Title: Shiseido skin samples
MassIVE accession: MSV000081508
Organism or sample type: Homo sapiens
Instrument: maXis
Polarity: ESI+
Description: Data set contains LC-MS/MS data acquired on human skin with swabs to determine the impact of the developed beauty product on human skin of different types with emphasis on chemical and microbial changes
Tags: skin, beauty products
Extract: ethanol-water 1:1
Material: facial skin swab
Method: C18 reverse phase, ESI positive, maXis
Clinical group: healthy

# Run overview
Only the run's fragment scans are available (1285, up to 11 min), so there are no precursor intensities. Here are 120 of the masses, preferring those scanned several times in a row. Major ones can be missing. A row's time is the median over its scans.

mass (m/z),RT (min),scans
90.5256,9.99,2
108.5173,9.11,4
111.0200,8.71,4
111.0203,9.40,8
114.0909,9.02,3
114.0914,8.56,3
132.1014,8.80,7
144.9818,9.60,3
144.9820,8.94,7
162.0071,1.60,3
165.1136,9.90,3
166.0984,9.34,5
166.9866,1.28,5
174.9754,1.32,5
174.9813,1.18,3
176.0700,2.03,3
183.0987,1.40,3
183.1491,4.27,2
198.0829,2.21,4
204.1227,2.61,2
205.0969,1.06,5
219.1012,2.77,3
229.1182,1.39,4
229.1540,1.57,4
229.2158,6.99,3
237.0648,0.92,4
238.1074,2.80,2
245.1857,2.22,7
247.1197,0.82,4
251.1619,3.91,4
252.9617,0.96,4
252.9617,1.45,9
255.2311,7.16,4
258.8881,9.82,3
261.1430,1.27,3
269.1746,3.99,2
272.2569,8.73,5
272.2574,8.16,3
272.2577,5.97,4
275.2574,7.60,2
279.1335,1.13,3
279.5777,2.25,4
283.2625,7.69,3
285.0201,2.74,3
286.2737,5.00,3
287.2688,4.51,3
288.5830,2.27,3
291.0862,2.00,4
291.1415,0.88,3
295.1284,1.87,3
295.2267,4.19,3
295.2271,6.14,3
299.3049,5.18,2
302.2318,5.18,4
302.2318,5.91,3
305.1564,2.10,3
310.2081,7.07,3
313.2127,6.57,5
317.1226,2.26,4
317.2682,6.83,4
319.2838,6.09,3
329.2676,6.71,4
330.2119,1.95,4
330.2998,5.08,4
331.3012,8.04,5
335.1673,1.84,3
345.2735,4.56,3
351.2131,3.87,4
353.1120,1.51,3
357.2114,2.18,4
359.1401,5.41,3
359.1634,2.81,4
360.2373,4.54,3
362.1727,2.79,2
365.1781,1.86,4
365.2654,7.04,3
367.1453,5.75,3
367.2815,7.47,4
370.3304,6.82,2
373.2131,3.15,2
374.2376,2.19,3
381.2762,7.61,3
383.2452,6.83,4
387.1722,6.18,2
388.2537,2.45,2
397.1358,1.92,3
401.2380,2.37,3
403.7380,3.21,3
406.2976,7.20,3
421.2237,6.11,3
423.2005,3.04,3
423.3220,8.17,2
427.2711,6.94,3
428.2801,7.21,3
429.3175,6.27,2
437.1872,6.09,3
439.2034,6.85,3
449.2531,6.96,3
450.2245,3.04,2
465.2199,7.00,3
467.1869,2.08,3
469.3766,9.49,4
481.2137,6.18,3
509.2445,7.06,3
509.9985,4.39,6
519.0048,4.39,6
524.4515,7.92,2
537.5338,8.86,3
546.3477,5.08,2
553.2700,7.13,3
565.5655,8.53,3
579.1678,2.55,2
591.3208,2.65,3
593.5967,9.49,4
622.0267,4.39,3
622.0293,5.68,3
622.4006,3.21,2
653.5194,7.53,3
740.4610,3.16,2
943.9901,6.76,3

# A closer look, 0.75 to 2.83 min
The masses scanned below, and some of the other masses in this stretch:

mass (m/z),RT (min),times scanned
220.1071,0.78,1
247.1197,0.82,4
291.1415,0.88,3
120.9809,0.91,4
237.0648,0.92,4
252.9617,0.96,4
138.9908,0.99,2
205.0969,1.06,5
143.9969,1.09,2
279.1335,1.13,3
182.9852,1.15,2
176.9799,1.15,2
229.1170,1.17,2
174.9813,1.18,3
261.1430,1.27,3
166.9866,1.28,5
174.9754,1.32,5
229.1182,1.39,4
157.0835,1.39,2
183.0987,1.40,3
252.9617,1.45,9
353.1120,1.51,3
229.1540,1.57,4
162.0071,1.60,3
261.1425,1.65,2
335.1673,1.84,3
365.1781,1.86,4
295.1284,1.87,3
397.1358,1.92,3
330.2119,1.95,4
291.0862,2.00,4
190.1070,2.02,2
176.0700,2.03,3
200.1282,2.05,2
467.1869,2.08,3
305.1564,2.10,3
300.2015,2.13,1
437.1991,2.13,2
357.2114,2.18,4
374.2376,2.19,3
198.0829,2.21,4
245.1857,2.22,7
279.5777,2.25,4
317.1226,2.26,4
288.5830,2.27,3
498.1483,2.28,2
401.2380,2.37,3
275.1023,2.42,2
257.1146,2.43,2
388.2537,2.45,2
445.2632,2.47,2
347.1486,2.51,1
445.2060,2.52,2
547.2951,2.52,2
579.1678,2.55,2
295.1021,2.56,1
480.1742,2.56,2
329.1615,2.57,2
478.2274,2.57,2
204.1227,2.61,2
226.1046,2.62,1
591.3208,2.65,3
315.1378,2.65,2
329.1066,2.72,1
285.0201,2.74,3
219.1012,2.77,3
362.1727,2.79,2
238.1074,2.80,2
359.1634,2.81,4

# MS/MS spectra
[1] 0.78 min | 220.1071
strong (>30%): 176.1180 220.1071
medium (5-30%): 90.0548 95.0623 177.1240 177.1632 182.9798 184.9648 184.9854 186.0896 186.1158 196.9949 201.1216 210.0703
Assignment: Neutral losses: CO2 to 176.1180. Fragments with one fitting formula: 95.0623 C5H7N2+, 90.0548 C3H8NO2+.

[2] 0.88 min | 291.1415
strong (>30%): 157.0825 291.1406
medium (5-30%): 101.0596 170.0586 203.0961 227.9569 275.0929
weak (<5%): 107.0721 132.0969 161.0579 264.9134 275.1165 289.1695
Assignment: C11H24NaO7+; most likely C11H24O7 as [M+Na]+. No structure assigned. This ion alone may not settle the call.
Peaks:
- 291.1406: precursor
- 157.0825: C6H14NaO3+
- 107.0721: C4H11O3+
- 101.0596: C5H9O2+

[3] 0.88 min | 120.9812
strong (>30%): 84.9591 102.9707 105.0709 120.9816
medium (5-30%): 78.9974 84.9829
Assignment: Likely inorganic or metal-containing ion. This scan alone may not settle the call.

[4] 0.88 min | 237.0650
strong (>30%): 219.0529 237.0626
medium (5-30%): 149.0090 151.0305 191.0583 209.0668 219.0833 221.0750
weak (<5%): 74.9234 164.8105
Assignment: Neutral losses: H2O to 219.0529, CH2O2 to 191.0583.

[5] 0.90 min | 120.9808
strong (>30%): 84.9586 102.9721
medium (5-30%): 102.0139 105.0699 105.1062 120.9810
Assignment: Likely inorganic or metal-containing ion. This scan alone may not settle the call.

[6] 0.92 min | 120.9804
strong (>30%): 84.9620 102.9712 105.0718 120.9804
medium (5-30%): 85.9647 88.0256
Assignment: Likely inorganic or metal-containing ion. This scan alone may not settle the call.

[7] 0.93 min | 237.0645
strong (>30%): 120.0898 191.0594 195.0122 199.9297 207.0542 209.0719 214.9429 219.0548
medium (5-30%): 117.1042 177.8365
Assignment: Ion formula probably C14H9N2O2+.
Structure candidates for C14H8N2O2 [M+H]+, most likely first:
- 10-hydroxycanthin-6-one, O=c1ccc2nccc3c4cc(O)ccc4n1c23: 0.14
- 11-Hydroxycanthin-6-one, O=c1cccc2c1c1cc[nH]c3ccc(=O)n2c31: 0.03
- 9-Hydroxycanthin-6-one, O=c1ccc2c3cc[nH]c4ccc(=O)n(c2c1)c43: 0.03
- none of these: 0.80
Peaks:
- 209.0719: C13H9N2O+ loss of CO
- 207.0542: C13H7N2O+ loss of CH2O
- 191.0594: C13H7N2+ loss of CH2O2

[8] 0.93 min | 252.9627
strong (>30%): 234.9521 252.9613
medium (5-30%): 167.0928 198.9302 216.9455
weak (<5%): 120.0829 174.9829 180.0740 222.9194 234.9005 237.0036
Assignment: Likely inorganic or metal-containing ion.

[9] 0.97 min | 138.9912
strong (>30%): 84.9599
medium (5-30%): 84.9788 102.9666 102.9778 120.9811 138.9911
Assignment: Likely calcium adduct ion: CaCH7O5+. This scan alone may not settle the call.

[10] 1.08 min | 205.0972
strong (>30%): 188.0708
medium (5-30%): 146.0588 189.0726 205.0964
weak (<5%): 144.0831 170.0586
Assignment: The ion is C11H13N2O2+. Class: Indoles and derivatives.
Peaks:
- 205.0964: precursor
- 188.0708: C11H10NO2+ loss of NH3
- 146.0588: C9H8NO+ loss of C2H5NO

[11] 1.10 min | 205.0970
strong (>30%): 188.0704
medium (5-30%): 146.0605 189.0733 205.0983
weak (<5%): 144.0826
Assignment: The ion is C11H13N2O2+. Class: Indoles and derivatives.
Peaks:
- 205.0983: precursor
- 188.0704: C11H10NO2+ loss of NH3
- 146.0605: C9H8NO+ loss of C2H5NO

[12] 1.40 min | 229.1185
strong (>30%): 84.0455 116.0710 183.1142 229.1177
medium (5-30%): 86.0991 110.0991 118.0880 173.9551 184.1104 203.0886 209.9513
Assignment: Formula C10H16N2O4, ion [M+H]+. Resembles Pyroglutamylvaline (CC(C)C(NC(=O)C1CCC(=O)N1)C(=O)O) but not peak for peak; possibly an isomer. Belongs to Carboxylic acids and derivatives.
Peaks:
- 229.1177: precursor
- 183.1142: C9H15N2O2+ loss of CH2O2
- 118.0880: C5H12NO2+
- 116.0710: C5H10NO2+
- 84.0455: C4H6NO+

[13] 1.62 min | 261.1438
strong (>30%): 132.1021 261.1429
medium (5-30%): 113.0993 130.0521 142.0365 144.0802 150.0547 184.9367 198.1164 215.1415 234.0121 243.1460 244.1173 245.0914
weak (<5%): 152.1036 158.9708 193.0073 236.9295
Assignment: Ion formula probably C11H21N2O5+. Class: Carboxylic acids and derivatives.
Structure candidates for C11H20N2O5 [M+H]+, most likely first:
- 2-[[(4S)-4-amino-4-carboxybutanoyl]amino]hexanoic acid, CCCCC(NC(=O)CCC(N)C(=O)O)C(=O)O: 0.32
- gamma-Glu-Ile, CCC(C)C(NC(=O)CCC(N)C(=O)O)C(=O)O: 0.10
- gamma-Glutamylleucine, CC(C)CC(NC(=O)CCC(N)C(=O)O)C(=O)O: 0.10
- none of these: 0.48
Peaks:
- 261.1429: precursor
- 244.1173: C11H18NO5+ loss of NH3
- 215.1415: C10H19N2O3+ loss of CH2O2
- 150.0547: C8H8NO2+
- 144.0802: C10H10N+
- 132.1021: C6H14NO2+

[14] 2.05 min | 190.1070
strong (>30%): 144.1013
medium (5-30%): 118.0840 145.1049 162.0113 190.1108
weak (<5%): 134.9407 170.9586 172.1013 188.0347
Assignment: The ion is C8H16NO4+. Class: Carboxylic acids and derivatives. This scan alone may not settle the call.
Peaks:
- 144.1013: C7H14NO2+ loss of CH2O2

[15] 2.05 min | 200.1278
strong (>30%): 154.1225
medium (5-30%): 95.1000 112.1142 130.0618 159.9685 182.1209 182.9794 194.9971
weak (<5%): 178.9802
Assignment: C10H18NO3+; most likely C10H17NO3 as [M+H]+. No structure assigned. Class: Carboxylic acids and derivatives. This scan alone may not settle the call.
Structure candidates for C10H17NO3 [M+H]+, most likely first:
- 4-(acetamidomethyl)cyclohexane-1-carboxylic acid, CC(=O)NCC1CCC(C(=O)O)CC1: 0.25
- 1-acetamido-4-methylcyclohexane-1-carboxylic acid, CC(=O)NC1(C(=O)O)CCC(C)CC1: 0.06
- 2-acetamido-2-cyclohexylacetic acid, CC(=O)NC(C(=O)O)C1CCCCC1: 0.05
- none of these: 0.64
Peaks:
- 154.1225: C9H16NO+ loss of CH2O2

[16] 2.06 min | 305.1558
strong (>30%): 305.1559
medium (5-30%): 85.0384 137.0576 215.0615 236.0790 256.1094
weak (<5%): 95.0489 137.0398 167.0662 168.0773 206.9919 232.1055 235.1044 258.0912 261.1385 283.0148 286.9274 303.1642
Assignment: Ion formula probably C12H26NaO7+. This ion alone may not settle the call.

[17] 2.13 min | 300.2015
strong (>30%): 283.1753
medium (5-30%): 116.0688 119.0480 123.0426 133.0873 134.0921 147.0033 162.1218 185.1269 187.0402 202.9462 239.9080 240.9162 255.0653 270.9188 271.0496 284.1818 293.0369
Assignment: Likely Hexaethylene glycol, OCCOCCOCCOCCOCCOCCO (C12H26O7, [M+NH4]+). Class: Organooxygen compounds. This scan alone may not settle the call.
Structure candidates for C12H26O7 [M+NH4]+, most likely first:
- Hexaethylene glycol, OCCOCCOCCOCCOCCOCCO: 0.89
- none of these: 0.11
Peaks:
- 283.1753: C12H27O7+ loss of NH3
- 133.0873: C6H13O3+
- 123.0426: C7H7O2+
- 119.0480: C8H7O+

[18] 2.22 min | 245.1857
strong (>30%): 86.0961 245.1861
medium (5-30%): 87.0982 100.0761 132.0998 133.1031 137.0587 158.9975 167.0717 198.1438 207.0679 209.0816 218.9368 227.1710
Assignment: C12H25N2O3+; most likely C12H24N2O3 as [M+H]+. No structure assigned. Class: Carboxylic acids and derivatives.
Structure candidates for C12H24N2O3 [M+H]+, most likely first:
- Leucylleucine, CC(C)CC(N)C(=O)NC(CC(C)C)C(=O)O: 0.13
- H-Leu-Ile-OH, CCC(C)C(NC(=O)C(N)CC(C)C)C(=O)O: 0.06
- none of these: 0.81
Peaks:
- 245.1861: precursor
- 133.1031: C10H13+
- 100.0761: C5H10NO+
- 86.0961: C5H12N+

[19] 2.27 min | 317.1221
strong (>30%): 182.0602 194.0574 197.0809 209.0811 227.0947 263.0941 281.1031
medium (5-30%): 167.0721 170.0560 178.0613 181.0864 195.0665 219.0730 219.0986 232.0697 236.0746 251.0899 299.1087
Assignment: The ion is C14H21O8+. Possibly formed in the source.
Peaks:
- 281.1031: C14H17O6+ loss of 2 H2O
- 263.0941: C14H15O5+ loss of 3 H2O
- 251.0899: C13H15O5+
- 209.0811: C11H13O4+
- 197.0809: C10H13O4+
- 195.0665: C10H11O4+
- 181.0864: C10H13O3+
- 167.0721: C9H11O3+

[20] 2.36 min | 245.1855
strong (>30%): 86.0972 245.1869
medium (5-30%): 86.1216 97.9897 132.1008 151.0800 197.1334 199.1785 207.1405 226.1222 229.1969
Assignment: C12H25N2O3+; most likely C12H24N2O3 as [M+H]+. No structure assigned. Class: Carboxylic acids and derivatives.
Structure candidates for C12H24N2O3 [M+H]+, most likely first:
- H-Leu-Ile-OH, CCC(C)C(NC(=O)C(N)CC(C)C)C(=O)O: 0.11
- Leucylleucine, CC(C)CC(N)C(=O)NC(CC(C)C)C(=O)O: 0.07
- H-Ile-Leu-OH, CCC(C)C(N)C(=O)NC(CC(C)C)C(=O)O: 0.05
- CCCNC(C)C(=O)NC(C(=O)O)C(C)CC (in silico): 0.05
- CC(C)CNCC(=O)NC(CC(C)C)C(=O)O (in silico): 0.03
- none of these: 0.69
Peaks:
- 245.1869: precursor
- 199.1785: C11H23N2O+ loss of CH2O2
- 132.1008: C6H14NO2+
- 86.0972: C5H12N+

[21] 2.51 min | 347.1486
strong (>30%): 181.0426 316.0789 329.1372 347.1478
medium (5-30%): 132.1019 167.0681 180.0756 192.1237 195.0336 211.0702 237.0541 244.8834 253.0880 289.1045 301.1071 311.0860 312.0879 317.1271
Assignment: Neutral losses: H2O to 329.1372, C2H6O to 301.1071.

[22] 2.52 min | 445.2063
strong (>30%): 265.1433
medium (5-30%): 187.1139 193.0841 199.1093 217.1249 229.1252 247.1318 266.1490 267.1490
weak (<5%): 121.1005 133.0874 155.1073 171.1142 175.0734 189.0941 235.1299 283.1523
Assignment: Level 3: C21H32O10 | [M+H]+ | C(C(=O)O)=C(C)C=CC1(O)C2(C)COC1(C)CC(OC1OC(CO)C(O)C(O)C1O)C2 or isomer. Belongs to Lipids and lipid-like molecules > Prenol lipids.
Peaks:
- 265.1433: C15H21O4+
- 247.1318: C15H19O3+
- 229.1252: C15H17O2+
- 217.1249: C14H17O2+
- 193.0841: C11H13O3+
- 187.1139: C13H15O+
- 155.1073: C9H15O2+

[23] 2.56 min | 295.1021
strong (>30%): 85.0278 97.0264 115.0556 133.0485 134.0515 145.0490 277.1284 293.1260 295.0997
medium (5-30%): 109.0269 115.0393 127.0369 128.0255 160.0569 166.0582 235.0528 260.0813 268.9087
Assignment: Neutral losses: C5H7NO3 to 166.0582, C6H10O5 to 133.0485, C6H12O6 to 115.0393.

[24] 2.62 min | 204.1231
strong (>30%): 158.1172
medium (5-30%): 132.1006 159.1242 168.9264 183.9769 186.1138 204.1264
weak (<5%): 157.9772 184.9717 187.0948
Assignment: The ion is C9H18NO4+. Class: Carboxylic acids and derivatives.
Peaks:
- 187.0948: C9H15O4+ loss of NH3
- 186.1138: C9H16NO3+ loss of H2O
- 158.1172: C8H16NO2+ loss of CH2O2
- 132.1006: C6H14NO2+ loss of C3H4O2

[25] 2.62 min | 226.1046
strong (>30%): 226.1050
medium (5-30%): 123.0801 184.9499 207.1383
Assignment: Ion formula probably C9H17NNaO4+. This ion alone may not settle the call.

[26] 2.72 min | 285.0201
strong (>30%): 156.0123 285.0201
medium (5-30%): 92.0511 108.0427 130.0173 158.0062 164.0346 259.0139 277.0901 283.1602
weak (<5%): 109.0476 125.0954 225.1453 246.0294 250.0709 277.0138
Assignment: Likely Sulfachloropyridazine, Nc1ccc(S(=O)(=O)Nc2ccc(Cl)nn2)cc1 (C10H9ClN4O2S, [M+H]+). Class: Benzene and substituted derivatives.
Structure candidates for C10H9ClN4O2S [M+H]+, most likely first:
- Sulfachloropyridazine, Nc1ccc(S(=O)(=O)Nc2ccc(Cl)nn2)cc1: 0.87
- Sulfaclozine, Nc1ccc(S(=O)(=O)Nc2cncc(Cl)n2)cc1: 0.04
- none of these: 0.09
Peaks:
- 285.0201: precursor
- 156.0123: C6H6NO2S+
- 130.0173: C4H5ClN3+

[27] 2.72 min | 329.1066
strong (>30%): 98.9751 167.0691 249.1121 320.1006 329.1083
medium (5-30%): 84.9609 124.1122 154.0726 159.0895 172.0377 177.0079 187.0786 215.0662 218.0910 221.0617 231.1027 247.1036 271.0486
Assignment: No confident match or formula.

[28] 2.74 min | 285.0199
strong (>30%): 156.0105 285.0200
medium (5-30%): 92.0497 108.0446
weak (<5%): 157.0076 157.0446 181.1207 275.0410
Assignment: Likely Sulfachloropyridazine, Nc1ccc(S(=O)(=O)Nc2ccc(Cl)nn2)cc1 (C10H9ClN4O2S, [M+H]+). Class: Benzene and substituted derivatives.
Structure candidates for C10H9ClN4O2S [M+H]+, most likely first:
- Sulfachloropyridazine, Nc1ccc(S(=O)(=O)Nc2ccc(Cl)nn2)cc1: 0.88
- Sulfaclozine, Nc1ccc(S(=O)(=O)Nc2cncc(Cl)n2)cc1: 0.04
- none of these: 0.08
Peaks:
- 285.0200: precursor
- 156.0105: C6H6NO2S+
- 108.0446: C6H6NO+
- 92.0497: C6H6N+

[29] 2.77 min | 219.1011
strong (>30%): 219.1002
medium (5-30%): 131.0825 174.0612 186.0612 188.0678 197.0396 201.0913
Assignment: The ion is C13H15O3+. This scan alone may not settle the call.

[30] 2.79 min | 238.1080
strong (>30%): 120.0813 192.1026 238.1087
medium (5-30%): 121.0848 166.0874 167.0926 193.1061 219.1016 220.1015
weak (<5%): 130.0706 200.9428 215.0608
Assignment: Tentatively N-lactoyl-phenylalanine, CC(O)C(=O)NC(Cc1ccccc1)C(=O)O (C12H15NO4, [M+H]+). Class: Carboxylic acids and derivatives.
Structure candidates for C12H15NO4 [M+H]+, most likely first:
- N-lactoyl-phenylalanine, CC(O)C(=O)NC(Cc1ccccc1)C(=O)O: 0.60
- 3-hydroxypropionyl phenylalanine, O=C(CCO)NC(Cc1ccccc1)C(=O)O: 0.07
- none of these: 0.33
Peaks:
- 238.1087: precursor
- 192.1026: C11H14NO2+ loss of CH2O2
- 166.0874: C9H12NO2+ loss of C3H4O2
- 120.0813: C8H10N+

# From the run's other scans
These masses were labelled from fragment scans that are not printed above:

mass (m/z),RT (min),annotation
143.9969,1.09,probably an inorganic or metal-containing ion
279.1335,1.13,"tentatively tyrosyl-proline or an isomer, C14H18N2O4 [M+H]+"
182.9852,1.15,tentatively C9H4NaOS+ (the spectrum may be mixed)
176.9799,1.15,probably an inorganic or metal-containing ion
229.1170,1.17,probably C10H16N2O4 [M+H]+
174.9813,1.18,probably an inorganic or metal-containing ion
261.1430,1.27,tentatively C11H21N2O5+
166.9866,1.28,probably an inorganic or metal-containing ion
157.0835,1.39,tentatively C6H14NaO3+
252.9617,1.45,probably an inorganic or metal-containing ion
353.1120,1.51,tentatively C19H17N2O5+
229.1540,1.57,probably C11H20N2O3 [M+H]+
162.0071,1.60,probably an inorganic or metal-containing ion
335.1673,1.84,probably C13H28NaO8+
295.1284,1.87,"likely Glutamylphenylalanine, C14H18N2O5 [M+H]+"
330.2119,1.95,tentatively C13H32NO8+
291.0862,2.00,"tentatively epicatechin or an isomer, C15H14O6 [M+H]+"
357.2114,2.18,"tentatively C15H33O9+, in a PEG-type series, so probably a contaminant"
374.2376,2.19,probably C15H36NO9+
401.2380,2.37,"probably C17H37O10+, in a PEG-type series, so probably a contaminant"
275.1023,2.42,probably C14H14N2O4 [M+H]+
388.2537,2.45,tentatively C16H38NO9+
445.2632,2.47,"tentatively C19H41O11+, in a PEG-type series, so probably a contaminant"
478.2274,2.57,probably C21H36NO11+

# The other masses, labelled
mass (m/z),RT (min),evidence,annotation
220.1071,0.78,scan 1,no label
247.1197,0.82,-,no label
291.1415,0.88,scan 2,probably C11H24O7 [M+Na]+
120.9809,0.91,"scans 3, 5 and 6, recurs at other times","probably an inorganic or metal-containing ion (perhaps background, or a peak's tail)"
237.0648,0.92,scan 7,tentatively C14H9N2O2+
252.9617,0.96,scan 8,probably an inorganic or metal-containing ion
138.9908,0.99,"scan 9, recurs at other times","probably a calcium adduct ion (perhaps background, or a peak's tail)"
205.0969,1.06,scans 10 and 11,C11H13N2O2+
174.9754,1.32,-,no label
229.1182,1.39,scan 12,"tentatively Pyroglutamylvaline or an isomer, C10H16N2O4 [M+H]+"
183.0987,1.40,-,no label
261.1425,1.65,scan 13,tentatively C11H21N2O5+
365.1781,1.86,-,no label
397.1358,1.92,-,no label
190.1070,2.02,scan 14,probably C8H16NO4+
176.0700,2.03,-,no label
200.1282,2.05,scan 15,probably C10H17NO3 [M+H]+
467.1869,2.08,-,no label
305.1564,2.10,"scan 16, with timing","probably [M+Na]+ of the molecule that gives 300.2015 (likely Hexaethylene glycol), usually a lab contaminant"
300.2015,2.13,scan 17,"likely Hexaethylene glycol, C12H26O7 [M+NH4]+, usually a lab contaminant"
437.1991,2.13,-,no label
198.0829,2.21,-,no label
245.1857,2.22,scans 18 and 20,probably C12H24N2O3 [M+H]+
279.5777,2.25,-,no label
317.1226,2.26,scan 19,C14H21O8+
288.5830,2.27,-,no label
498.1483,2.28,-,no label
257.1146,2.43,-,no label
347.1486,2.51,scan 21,no label
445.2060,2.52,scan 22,"tentatively CC(C=CC1(O)C2(C)COC1(C)CC(OC1OC(CO)C(O)C(O)C1O)C2)=CC(=O)O or an isomer, C21H32O10 [M+H]+"
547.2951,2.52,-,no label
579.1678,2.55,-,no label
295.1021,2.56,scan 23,no label
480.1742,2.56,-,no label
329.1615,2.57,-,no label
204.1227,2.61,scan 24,C9H18NO4+
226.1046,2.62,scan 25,tentatively C9H17NNaO4+
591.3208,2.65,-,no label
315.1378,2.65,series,"probably a PEG-type polymer or detergent, in a series with steps of C2H4O"
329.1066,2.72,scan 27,no label
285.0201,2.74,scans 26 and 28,"likely Sulfachloropyridazine, C10H9ClN4O2S [M+H]+, often an added standard"
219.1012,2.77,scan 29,probably C13H15O3+
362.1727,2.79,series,"probably a PEG-type polymer or detergent, in a series with steps of C2H4O"
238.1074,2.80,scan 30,"tentatively N-lactoyl-phenylalanine, C12H15NO4 [M+H]+"
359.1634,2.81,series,"probably a PEG-type polymer or detergent, in a series with steps of C2H4O"

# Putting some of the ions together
- At 2.13 min, 2 masses probably come from one molecule, likely Hexaethylene glycol (C12H26O7), usually a lab contaminant: 300.2015 [M+NH4]+ and 305.1564 [M+Na]+.